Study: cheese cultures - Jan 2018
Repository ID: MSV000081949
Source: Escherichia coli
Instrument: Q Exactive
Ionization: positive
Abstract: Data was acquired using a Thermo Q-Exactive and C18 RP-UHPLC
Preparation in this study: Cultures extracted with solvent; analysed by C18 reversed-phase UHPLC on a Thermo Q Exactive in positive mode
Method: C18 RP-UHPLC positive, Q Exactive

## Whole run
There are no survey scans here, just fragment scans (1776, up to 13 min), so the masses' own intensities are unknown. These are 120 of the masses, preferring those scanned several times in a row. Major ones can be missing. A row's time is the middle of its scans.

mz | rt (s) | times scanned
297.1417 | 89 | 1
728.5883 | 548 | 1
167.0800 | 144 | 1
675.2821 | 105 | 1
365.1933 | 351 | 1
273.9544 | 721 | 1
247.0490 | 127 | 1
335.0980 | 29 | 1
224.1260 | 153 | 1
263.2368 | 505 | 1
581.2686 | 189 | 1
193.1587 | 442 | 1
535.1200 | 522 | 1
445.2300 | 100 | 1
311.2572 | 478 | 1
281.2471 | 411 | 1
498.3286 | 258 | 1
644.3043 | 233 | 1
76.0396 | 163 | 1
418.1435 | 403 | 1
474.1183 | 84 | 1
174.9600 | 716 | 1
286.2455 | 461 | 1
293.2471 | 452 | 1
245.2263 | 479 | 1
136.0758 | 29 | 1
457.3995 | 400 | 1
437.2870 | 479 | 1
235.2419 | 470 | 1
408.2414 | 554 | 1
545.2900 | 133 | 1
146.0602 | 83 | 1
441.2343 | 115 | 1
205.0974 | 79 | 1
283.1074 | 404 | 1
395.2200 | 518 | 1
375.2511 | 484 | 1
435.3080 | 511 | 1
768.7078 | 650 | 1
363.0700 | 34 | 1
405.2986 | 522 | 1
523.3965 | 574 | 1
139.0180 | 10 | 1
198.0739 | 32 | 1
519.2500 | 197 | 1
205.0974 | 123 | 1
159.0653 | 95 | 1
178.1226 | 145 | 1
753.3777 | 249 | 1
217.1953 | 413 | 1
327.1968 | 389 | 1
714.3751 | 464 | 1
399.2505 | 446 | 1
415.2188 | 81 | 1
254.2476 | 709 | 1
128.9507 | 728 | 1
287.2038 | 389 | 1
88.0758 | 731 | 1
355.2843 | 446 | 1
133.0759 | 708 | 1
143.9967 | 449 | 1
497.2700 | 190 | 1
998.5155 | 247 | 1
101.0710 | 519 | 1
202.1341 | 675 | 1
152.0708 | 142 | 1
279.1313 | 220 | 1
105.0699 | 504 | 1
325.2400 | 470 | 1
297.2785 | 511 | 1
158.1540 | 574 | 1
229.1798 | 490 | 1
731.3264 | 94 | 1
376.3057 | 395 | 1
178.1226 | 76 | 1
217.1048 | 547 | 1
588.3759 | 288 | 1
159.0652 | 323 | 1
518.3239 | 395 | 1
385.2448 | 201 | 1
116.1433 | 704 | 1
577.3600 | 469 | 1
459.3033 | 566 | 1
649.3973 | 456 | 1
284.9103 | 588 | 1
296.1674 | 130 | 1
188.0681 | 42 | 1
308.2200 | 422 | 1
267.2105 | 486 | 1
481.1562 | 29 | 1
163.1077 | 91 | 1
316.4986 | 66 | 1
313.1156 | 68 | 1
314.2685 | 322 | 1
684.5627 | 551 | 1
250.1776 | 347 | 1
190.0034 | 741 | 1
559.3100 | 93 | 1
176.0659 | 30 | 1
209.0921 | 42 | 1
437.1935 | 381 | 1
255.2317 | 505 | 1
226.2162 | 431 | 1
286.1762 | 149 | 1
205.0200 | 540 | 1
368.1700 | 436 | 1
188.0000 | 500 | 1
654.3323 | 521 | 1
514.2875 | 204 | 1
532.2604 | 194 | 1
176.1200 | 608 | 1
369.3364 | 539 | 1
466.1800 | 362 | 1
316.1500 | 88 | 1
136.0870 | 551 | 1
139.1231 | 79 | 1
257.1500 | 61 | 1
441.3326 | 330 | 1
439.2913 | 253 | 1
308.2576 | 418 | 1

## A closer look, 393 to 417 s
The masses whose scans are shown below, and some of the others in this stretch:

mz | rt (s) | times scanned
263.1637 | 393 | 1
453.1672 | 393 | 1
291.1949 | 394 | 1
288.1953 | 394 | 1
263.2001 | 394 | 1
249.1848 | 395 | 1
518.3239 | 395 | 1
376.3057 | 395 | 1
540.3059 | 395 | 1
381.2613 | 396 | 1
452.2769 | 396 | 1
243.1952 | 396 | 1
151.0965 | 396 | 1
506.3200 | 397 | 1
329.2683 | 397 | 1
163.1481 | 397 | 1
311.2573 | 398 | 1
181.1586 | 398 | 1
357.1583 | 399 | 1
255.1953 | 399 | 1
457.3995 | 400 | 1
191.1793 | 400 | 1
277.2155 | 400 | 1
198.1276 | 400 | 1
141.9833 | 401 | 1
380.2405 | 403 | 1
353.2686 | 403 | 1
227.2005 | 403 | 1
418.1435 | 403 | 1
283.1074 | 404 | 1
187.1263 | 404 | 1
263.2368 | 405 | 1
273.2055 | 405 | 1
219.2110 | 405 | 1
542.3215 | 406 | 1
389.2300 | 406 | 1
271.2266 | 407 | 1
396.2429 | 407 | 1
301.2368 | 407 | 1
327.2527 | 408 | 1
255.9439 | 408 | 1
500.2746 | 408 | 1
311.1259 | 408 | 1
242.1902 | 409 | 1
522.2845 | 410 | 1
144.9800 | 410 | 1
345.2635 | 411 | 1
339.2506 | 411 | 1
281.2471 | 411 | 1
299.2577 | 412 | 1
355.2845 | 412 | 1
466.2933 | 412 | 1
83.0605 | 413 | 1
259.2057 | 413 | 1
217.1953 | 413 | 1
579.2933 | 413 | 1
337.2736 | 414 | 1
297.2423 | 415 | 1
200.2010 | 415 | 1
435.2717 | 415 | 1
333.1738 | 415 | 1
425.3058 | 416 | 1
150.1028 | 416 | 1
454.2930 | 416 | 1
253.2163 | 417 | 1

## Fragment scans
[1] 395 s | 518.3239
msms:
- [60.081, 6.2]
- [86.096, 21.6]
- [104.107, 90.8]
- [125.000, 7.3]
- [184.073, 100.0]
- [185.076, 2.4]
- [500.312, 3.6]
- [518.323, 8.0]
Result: Lipid: LPC 18:3 (C26H48NO7P, [M+H]+). The chain is known only by its carbons and double bonds.
Peaks: 518.323 C26H49NO7P+ precursor | 184.073 C5H15NO4P+ | 125.000 C2H6O4P+ | 104.107 C5H14NO+ | 86.096 C5H12N+ | 60.081 C3H10N+

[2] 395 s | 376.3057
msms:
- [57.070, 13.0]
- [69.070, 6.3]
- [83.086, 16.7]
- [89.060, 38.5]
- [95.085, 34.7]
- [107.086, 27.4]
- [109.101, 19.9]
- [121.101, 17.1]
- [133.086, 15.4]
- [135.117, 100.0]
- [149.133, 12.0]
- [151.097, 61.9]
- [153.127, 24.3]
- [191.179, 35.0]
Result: C20H42NO5+; most likely C20H38O5 as [M+NH4]+. No structure assigned. Estimated probability 0.89.
Peaks: 191.179 C14H23+ | 153.127 C10H17O+ | 151.097 C6H15O4+ | 149.133 C11H17+ | 135.117 C10H15+ | 121.101 C9H13+ | 109.101 C8H13+ | 107.086 C8H11+ | 95.085 C7H11+ | 83.086 C6H11+ | 69.070 C5H9+ | 57.070 C4H9+

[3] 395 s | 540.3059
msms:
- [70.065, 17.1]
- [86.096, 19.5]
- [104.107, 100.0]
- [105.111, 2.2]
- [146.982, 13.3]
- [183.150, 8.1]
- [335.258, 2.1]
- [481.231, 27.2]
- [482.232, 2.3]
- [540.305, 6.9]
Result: Appears at about the same time as scan 1, and together they fit one molecule, C26H48NO7P, as [M+H]+ there and [M+Na]+ here. That would make the ion C26H48NNaO7P+.
Peaks: 540.305 C26H48NNaO7P+ precursor | 481.231 C23H39NaO7P+ loss of C3H9N | 146.982 C2H5NaO4P+ | 104.107 C5H14NO+ | 86.096 C5H12N+ | 70.065 C4H8N+

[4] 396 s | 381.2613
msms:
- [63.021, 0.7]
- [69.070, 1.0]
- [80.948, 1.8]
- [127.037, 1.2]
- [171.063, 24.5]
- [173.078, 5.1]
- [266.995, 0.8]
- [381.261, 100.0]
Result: Comes out with scan 2, and the two masses fit one molecule, C20H38O5, as [M+NH4]+ there and [M+Na]+ here. So this ion is probably C20H38NaO5+.
Peaks: 381.261 C20H38NaO5+ precursor | 173.078 C6H14NaO4+ | 171.063 C6H12NaO4+ | 127.037 C4H8NaO3+ | 69.070 C5H9+

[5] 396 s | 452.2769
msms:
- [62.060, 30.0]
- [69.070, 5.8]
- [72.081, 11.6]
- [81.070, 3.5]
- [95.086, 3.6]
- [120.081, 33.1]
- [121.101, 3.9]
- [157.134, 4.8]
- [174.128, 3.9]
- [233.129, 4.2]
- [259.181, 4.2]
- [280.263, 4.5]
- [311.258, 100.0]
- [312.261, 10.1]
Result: A weak lead: LPE 16:1, C21H42NO7P, [M+H]+. Estimated probability 0.58.
Peaks: 311.258 C19H35O3+ | 280.263 C18H34NO+ | 120.081 C8H10N+ | 72.081 C4H10N+ | 69.070 C5H9+ | 62.060 C2H8NO+

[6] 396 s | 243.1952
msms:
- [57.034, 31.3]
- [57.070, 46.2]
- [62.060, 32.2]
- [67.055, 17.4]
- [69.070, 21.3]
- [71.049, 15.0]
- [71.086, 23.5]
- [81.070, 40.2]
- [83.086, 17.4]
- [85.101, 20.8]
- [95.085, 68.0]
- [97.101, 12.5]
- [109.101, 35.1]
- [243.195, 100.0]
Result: A weak lead: MG 11:0, C14H28O4, [M+H-H2O]+. Estimated probability 0.67.
Peaks: 243.195 C14H27O3+ precursor | 109.101 C8H13+ | 97.101 C7H13+ | 95.085 C7H11+ | 85.101 C6H13+ | 83.086 C6H11+ | 81.070 C6H9+ | 71.086 C5H11+ | 71.049 C4H7O+ | 69.070 C5H9+ | 67.055 C5H7+ | 57.070 C4H9+ | 57.034 C3H5O+

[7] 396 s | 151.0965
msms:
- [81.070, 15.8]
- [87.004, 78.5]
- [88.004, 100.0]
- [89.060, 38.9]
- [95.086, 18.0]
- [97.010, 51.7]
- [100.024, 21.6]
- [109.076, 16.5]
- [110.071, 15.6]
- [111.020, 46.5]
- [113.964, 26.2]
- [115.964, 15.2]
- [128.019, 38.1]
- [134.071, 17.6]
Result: Composition C6H15O4+; not identified further. Some main peaks are unassigned, so the spectrum may be mixed.

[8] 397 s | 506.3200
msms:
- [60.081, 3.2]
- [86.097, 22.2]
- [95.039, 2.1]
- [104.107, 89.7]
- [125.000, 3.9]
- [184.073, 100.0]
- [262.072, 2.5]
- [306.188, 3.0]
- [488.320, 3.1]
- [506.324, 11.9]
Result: By mass alone: 104.107 C5H14NO+, 86.097 C5H12N+.

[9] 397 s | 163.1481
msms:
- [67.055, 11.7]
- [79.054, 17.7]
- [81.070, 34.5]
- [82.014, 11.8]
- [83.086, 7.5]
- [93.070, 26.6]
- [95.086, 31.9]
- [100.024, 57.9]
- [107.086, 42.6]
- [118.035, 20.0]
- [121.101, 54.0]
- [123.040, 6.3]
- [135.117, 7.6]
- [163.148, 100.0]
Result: Composition C12H19+; not identified further. Estimated probability 0.98.
Peaks: 163.148 C12H19+ precursor | 135.117 C10H15+ loss of C2H4 | 121.101 C9H13+ loss of C3H6 | 107.086 C8H11+ loss of C4H8 | 95.086 C7H11+ loss of C5H8 | 93.070 C7H9+ loss of C5H10 | 83.086 C6H11+ loss of C6H8 | 81.070 C6H9+ loss of C6H10 | 79.054 C6H7+ loss of C6H12 | 67.055 C5H7+ loss of C7H12

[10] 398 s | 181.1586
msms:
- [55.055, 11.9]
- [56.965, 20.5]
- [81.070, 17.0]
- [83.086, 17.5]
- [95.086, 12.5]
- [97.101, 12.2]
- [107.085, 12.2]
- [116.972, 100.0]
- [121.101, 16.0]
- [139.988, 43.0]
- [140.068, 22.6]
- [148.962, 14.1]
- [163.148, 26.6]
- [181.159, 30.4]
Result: Composition C12H21O+; not identified further. Some main peaks are unassigned, so the spectrum may be mixed.

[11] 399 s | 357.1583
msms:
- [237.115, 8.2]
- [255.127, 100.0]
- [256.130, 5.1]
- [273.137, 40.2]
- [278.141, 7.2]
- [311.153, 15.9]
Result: Candidate ion formulas, none certain: C15H25N4O4S+ 0.10. Mass differences fit CH2O2 to 311.153.

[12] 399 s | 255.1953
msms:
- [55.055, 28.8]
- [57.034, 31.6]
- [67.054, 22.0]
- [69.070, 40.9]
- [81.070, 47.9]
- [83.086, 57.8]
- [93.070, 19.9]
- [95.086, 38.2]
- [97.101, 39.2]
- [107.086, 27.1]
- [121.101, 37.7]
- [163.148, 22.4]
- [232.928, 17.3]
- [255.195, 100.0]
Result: [M+H-H2O]+ of C15H28O4; a weak lead is 14-methoxy-14-oxotetradecanoic acid, COC(=O)CCCCCCCCCCCCC(=O)O or something close to it. Estimated probability 0.51.
Chance of each structure for C15H28O4 [M+H-H2O]+: 14-methoxy-14-oxotetradecanoic acid, COC(=O)CCCCCCCCCCCCC(=O)O, p=0.37 | not listed, p=0.63
Peaks: 255.195 C15H27O3+ precursor | 163.148 C12H19+ loss of C3H8O3 | 121.101 C9H13+ | 107.086 C8H11+ | 97.101 C7H13+ | 95.086 C7H11+ | 93.070 C7H9+ | 83.086 C6H11+ | 81.070 C6H9+ | 69.070 C5H9+ | 67.054 C5H7+ | 57.034 C3H5O+ | 55.055 C4H7+

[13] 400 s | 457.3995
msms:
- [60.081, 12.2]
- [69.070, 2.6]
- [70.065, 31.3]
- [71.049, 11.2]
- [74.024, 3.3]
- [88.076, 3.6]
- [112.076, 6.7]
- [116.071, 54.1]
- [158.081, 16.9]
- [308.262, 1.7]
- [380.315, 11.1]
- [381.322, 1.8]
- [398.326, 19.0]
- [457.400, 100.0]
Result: Candidate ion formulas, none certain: C26H53N2O4+ 0.76. The first would be C26H52N2O4 as [M+H]+. Under C26H53N2O4+: fragment formulas: 398.326 C23H44NO4+, 380.315 C23H42NO3+, 158.081 C7H12NO3+, 116.071 C5H10NO2+, 112.076 C6H10NO+, 88.076 C4H10NO+, 74.024 C2H4NO2+, 71.049 C4H7O+, 70.065 C4H8N+, 69.070 C5H9+, 60.081 C3H10N+. Mass differences fit C3H9N to 398.326.

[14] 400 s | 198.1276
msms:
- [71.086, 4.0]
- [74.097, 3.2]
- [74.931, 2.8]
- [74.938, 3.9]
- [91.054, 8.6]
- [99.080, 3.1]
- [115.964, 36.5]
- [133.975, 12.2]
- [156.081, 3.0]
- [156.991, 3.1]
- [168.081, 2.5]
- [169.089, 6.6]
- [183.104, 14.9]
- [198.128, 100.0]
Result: C14H16N+; most likely C14H15N as [M+H]+. No structure assigned.

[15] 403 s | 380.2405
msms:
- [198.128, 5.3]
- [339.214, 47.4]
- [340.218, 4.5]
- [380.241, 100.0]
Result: Candidate ion formulas, none certain: C25H34NS+ 0.27.

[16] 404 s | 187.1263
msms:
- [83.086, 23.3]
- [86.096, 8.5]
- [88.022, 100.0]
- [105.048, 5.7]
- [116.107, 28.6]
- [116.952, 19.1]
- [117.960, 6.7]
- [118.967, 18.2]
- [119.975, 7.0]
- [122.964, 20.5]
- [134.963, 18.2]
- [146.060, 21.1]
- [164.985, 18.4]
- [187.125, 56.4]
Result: Tentative composition C9H19N2S+. The call may need more than this one scan.

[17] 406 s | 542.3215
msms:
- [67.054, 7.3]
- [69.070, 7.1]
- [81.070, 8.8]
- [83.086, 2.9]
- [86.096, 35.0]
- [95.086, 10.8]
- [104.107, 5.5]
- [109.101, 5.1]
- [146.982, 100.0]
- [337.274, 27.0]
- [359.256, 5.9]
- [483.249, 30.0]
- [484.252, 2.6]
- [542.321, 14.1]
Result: Likely the lipid LPC 18:2 (C26H50NO7P, [M+Na]+). Estimated probability 0.83.
Peaks: 542.321 C26H50NNaO7P+ precursor | 483.249 C23H41NaO7P+ loss of C3H9N | 359.256 C21H36NaO3+ | 337.274 C21H37O3+ | 146.982 C2H5NaO4P+ | 109.101 C8H13+ | 104.107 C5H14NO+ | 95.086 C7H11+ | 86.096 C5H12N+ | 81.070 C6H9+ | 69.070 C5H9+ | 67.054 C5H7+

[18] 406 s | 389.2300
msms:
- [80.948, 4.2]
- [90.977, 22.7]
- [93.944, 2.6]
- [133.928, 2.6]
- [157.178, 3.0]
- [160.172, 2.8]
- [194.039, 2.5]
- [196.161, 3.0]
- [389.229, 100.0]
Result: Tentative composition C21H34NaO5+. Another ion of the same compound would help confirm this.

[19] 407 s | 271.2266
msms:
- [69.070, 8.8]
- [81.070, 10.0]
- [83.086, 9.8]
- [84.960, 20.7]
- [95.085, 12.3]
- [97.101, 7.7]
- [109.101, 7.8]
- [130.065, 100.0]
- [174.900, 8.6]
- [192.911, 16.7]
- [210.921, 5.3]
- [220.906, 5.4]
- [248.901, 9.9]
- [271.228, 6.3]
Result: Composition C16H31O3+; not identified further. A better scan would help confirm this. Some main peaks are unassigned, so the spectrum may be mixed.

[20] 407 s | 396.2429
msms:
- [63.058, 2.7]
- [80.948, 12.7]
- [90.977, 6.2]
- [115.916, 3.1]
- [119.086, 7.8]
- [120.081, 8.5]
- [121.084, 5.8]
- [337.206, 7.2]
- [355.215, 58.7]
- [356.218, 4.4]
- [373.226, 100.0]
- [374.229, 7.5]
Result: By mass alone: 120.081 C8H10N+, 119.086 C9H11+.

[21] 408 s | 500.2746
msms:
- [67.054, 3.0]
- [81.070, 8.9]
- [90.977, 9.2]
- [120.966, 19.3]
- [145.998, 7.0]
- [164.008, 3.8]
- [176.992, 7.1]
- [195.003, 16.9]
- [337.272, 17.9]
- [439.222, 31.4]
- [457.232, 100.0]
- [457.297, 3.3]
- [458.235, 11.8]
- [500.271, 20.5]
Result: A weak lead: LPE 18:2, C23H44NO7P, [M+Na]+. Estimated probability 0.52.
Peaks: 500.271 C23H44NNaO7P+ precursor | 457.232 C21H39NaO7P+ loss of C2H5N | 439.222 C21H37NaO6P+ loss of C2H7NO | 195.003 C3H9NaO6P+ | 176.992 C3H7NaO5P+ | 145.998 C2H6NNaO3P+ | 81.070 C6H9+

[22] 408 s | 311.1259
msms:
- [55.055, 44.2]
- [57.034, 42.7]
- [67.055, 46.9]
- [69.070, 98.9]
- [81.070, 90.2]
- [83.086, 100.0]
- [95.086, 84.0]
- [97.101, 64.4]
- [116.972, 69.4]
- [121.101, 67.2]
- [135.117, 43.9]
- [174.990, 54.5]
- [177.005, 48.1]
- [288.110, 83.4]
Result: By mass alone: 135.117 C10H15+, 121.101 C9H13+, 97.101 C7H13+, 95.086 C7H11+, 83.086 C6H11+, 81.070 C6H9+, 69.070 C5H9+, 67.055 C5H7+, 57.034 C3H5O+, 55.055 C4H7+.

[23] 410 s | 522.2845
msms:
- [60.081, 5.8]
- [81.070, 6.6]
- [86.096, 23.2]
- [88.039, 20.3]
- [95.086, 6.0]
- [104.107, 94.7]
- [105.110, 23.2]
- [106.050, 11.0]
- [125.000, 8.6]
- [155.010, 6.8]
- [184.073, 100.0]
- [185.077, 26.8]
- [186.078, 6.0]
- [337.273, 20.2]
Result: Likely the lipid LPS 18:2 (C24H44NO9P, [M+H]+). A better scan would help confirm this. Estimated probability 0.71.
Peaks: 337.273 C21H37O3+ | 184.073 C5H15NO4P+ | 155.010 C3H8O5P+ | 125.000 C2H6O4P+ | 106.050 C3H8NO3+ | 104.107 C5H14NO+ | 95.086 C7H11+ | 88.039 C3H6NO2+ | 86.096 C5H12N+ | 81.070 C6H9+ | 60.081 C3H10N+

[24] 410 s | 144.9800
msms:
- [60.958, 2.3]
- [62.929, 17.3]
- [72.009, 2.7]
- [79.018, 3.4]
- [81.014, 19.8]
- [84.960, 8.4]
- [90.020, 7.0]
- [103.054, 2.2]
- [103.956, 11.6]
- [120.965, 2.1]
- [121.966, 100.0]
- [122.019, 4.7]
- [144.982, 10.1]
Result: Reads as inorganic or metal-containing ion. Estimated probability 0.80.

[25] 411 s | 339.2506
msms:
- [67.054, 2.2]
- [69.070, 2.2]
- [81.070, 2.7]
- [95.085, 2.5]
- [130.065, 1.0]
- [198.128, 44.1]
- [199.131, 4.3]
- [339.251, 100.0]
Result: Tentative composition C18H36NaO4+. A better scan would help confirm this.

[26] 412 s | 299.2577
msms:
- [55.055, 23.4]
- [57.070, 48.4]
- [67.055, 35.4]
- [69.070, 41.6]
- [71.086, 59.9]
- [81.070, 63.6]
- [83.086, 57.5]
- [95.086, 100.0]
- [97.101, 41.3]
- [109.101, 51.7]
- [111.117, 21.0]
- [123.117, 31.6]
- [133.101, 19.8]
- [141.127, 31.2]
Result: C18H35O3+; most likely C18H34O3 as [M+H]+. No structure assigned. Estimated probability 0.83.
Peaks: 141.127 C9H17O+ | 133.101 C10H13+ | 123.117 C9H15+ | 111.117 C8H15+ | 109.101 C8H13+ | 97.101 C7H13+ | 95.086 C7H11+ | 83.086 C6H11+ | 81.070 C6H9+ | 71.086 C5H11+ | 69.070 C5H9+ | 67.055 C5H7+ | 57.070 C4H9+ | 55.055 C4H7+

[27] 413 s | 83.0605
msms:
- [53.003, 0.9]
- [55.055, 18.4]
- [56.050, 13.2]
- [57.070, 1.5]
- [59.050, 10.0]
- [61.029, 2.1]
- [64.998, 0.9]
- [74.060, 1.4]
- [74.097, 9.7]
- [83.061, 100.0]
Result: C4H7N2+; most likely C4H6N2 as [M+H]+. No structure assigned.

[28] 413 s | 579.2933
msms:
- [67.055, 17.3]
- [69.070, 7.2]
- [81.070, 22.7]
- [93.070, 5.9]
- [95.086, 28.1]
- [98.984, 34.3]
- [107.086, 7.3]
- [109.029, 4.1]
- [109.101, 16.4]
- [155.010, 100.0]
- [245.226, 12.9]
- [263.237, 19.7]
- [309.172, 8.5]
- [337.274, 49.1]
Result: Tentative composition C27H48O11P+. Estimated probability 0.81.
Peaks: 337.274 C21H37O3+ | 263.237 C18H31O+ | 245.226 C18H29+ | 155.010 C3H8O5P+ | 109.101 C8H13+ | 109.029 C6H5O2+ | 107.086 C8H11+ | 98.984 H4O4P+ | 95.086 C7H11+ | 93.070 C7H9+ | 81.070 C6H9+ | 69.070 C5H9+ | 67.055 C5H7+

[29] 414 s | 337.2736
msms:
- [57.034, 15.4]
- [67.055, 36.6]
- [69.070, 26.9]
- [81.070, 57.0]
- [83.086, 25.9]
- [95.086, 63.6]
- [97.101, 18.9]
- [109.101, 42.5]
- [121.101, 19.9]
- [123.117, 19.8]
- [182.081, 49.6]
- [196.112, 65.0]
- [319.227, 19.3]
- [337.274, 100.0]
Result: Composition C21H37O3+; not identified further. Estimated probability 0.93.
Peaks: 337.274 C21H37O3+ precursor | 123.117 C9H15+ | 121.101 C9H13+ | 109.101 C8H13+ | 97.101 C7H13+ | 95.086 C7H11+ | 83.086 C6H11+ | 81.070 C6H9+ | 69.070 C5H9+ | 67.055 C5H7+ | 57.034 C3H5O+

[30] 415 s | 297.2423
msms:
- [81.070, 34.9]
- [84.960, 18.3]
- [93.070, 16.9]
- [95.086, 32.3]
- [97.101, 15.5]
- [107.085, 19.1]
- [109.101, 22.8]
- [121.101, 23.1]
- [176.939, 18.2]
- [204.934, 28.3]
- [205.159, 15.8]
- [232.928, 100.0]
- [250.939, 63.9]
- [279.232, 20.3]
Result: Composition C18H33O3+; not identified further. Estimated probability 1.00.
Peaks: 279.232 C18H31O2+ loss of H2O | 121.101 C9H13+ | 109.101 C8H13+ | 107.085 C8H11+ | 97.101 C7H13+ | 95.086 C7H11+ | 93.070 C7H9+ | 81.070 C6H9+

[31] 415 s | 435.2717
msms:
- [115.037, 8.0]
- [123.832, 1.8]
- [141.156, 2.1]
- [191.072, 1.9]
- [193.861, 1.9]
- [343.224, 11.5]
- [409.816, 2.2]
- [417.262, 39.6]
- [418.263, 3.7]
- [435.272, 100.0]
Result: Tentative composition C23H40NaO6+. Estimated probability 0.84.
Peaks: 435.272 C23H40NaO6+ precursor | 417.262 C23H38NaO5+ loss of H2O | 343.224 C20H32NaO3+ loss of C3H8O3 | 115.037 C3H8NaO3+

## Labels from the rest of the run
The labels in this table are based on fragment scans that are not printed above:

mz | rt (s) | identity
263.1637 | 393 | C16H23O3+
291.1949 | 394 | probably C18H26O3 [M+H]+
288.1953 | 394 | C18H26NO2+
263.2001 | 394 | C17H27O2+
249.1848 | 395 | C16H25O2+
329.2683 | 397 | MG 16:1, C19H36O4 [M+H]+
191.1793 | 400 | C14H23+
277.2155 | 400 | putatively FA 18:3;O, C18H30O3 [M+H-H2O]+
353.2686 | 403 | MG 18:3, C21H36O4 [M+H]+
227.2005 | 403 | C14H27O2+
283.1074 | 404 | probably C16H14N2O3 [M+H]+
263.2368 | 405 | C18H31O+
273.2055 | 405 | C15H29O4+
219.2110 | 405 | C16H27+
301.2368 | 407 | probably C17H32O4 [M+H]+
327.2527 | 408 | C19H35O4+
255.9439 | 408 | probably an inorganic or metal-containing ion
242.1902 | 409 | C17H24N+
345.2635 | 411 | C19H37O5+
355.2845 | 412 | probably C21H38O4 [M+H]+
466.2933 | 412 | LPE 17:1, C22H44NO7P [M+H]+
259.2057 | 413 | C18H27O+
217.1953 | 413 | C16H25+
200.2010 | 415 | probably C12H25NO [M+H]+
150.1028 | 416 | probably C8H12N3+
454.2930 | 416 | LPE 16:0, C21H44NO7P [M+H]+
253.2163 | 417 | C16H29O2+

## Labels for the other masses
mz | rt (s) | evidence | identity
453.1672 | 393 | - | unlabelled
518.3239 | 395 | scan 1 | LPC 18:3, C26H48NO7P [M+H]+
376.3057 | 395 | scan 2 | probably C20H38O5 [M+NH4]+
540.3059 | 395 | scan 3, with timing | probably [M+Na]+ of the molecule that gives 518.3239 (LPC 18:3)
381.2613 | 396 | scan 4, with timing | probably [M+Na]+ of the molecule that gives 376.3057 (C20H38O5)
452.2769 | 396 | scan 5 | tentatively LPE 16:1, C21H42NO7P [M+H]+
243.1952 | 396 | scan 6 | tentatively MG 11:0, C14H28O4 [M+H-H2O]+
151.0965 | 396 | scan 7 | probably C6H15O4+ (the spectrum may be mixed)
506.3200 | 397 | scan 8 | unlabelled
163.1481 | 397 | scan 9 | C12H19+
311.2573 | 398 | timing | probably [M+H-H2O]+ of the molecule that gives 329.2683 (MG 16:1)
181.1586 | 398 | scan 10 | probably C12H21O+ (the spectrum may be mixed)
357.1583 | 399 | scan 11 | unlabelled
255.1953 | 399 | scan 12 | tentatively 14-methoxy-14-oxotetradecanoic acid or an isomer, C15H28O4 [M+H-H2O]+
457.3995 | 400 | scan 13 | unlabelled
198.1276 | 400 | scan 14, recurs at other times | probably C14H15N [M+H]+ (perhaps background, or a peak's tail)
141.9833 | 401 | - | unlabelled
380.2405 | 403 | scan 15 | unlabelled
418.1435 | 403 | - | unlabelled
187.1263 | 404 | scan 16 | tentatively C9H19N2S+
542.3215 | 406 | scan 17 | likely LPC 18:2, C26H50NO7P [M+Na]+
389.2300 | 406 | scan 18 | tentatively C21H34NaO5+
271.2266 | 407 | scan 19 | probably C16H31O3+ (the spectrum may be mixed)
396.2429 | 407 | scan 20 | unlabelled
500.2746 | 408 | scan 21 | tentatively LPE 18:2, C23H44NO7P [M+Na]+
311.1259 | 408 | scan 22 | unlabelled
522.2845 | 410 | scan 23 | likely LPS 18:2, C24H44NO9P [M+H]+
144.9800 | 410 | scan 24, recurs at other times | probably an inorganic or metal-containing ion (perhaps background, or a peak's tail)
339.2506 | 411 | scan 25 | tentatively C18H36NaO4+
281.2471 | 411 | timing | probably [M+H-H2O]+ of the molecule that gives 299.2577 (C18H34O3)
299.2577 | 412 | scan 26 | probably C18H34O3 [M+H]+
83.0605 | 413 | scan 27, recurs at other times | probably C4H6N2 [M+H]+ (perhaps background, or a peak's tail)
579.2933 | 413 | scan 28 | tentatively C27H48O11P+
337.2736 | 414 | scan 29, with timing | probably [M+H-H2O]+ of the molecule that gives 355.2845 (C21H38O4)
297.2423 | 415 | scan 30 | C18H33O3+
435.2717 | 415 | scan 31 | tentatively C23H40NaO6+
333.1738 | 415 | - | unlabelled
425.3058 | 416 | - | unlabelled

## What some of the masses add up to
- At 395 s, 2 masses probably come from one molecule, LPC 18:3 (C26H48NO7P): 518.3239 [M+H]+ and 540.3059 [M+Na]+.
- At 395 s, 2 masses probably come from one molecule, C20H38O5: 376.3057 [M+NH4]+ and 381.2613 [M+Na]+.
- At 397 s, 2 masses probably come from one molecule, MG 16:1 (C19H36O4): 329.2683 [M+H]+ and 311.2573 [M+H-H2O]+.
- At 412 s, 2 masses probably come from one molecule, C18H34O3: 299.2577 [M+H]+ and 281.2471 [M+H-H2O]+.
- At 412 s, 2 masses probably come from one molecule, C21H38O4: 355.2845 [M+H]+ and 337.2736 [M+H-H2O]+.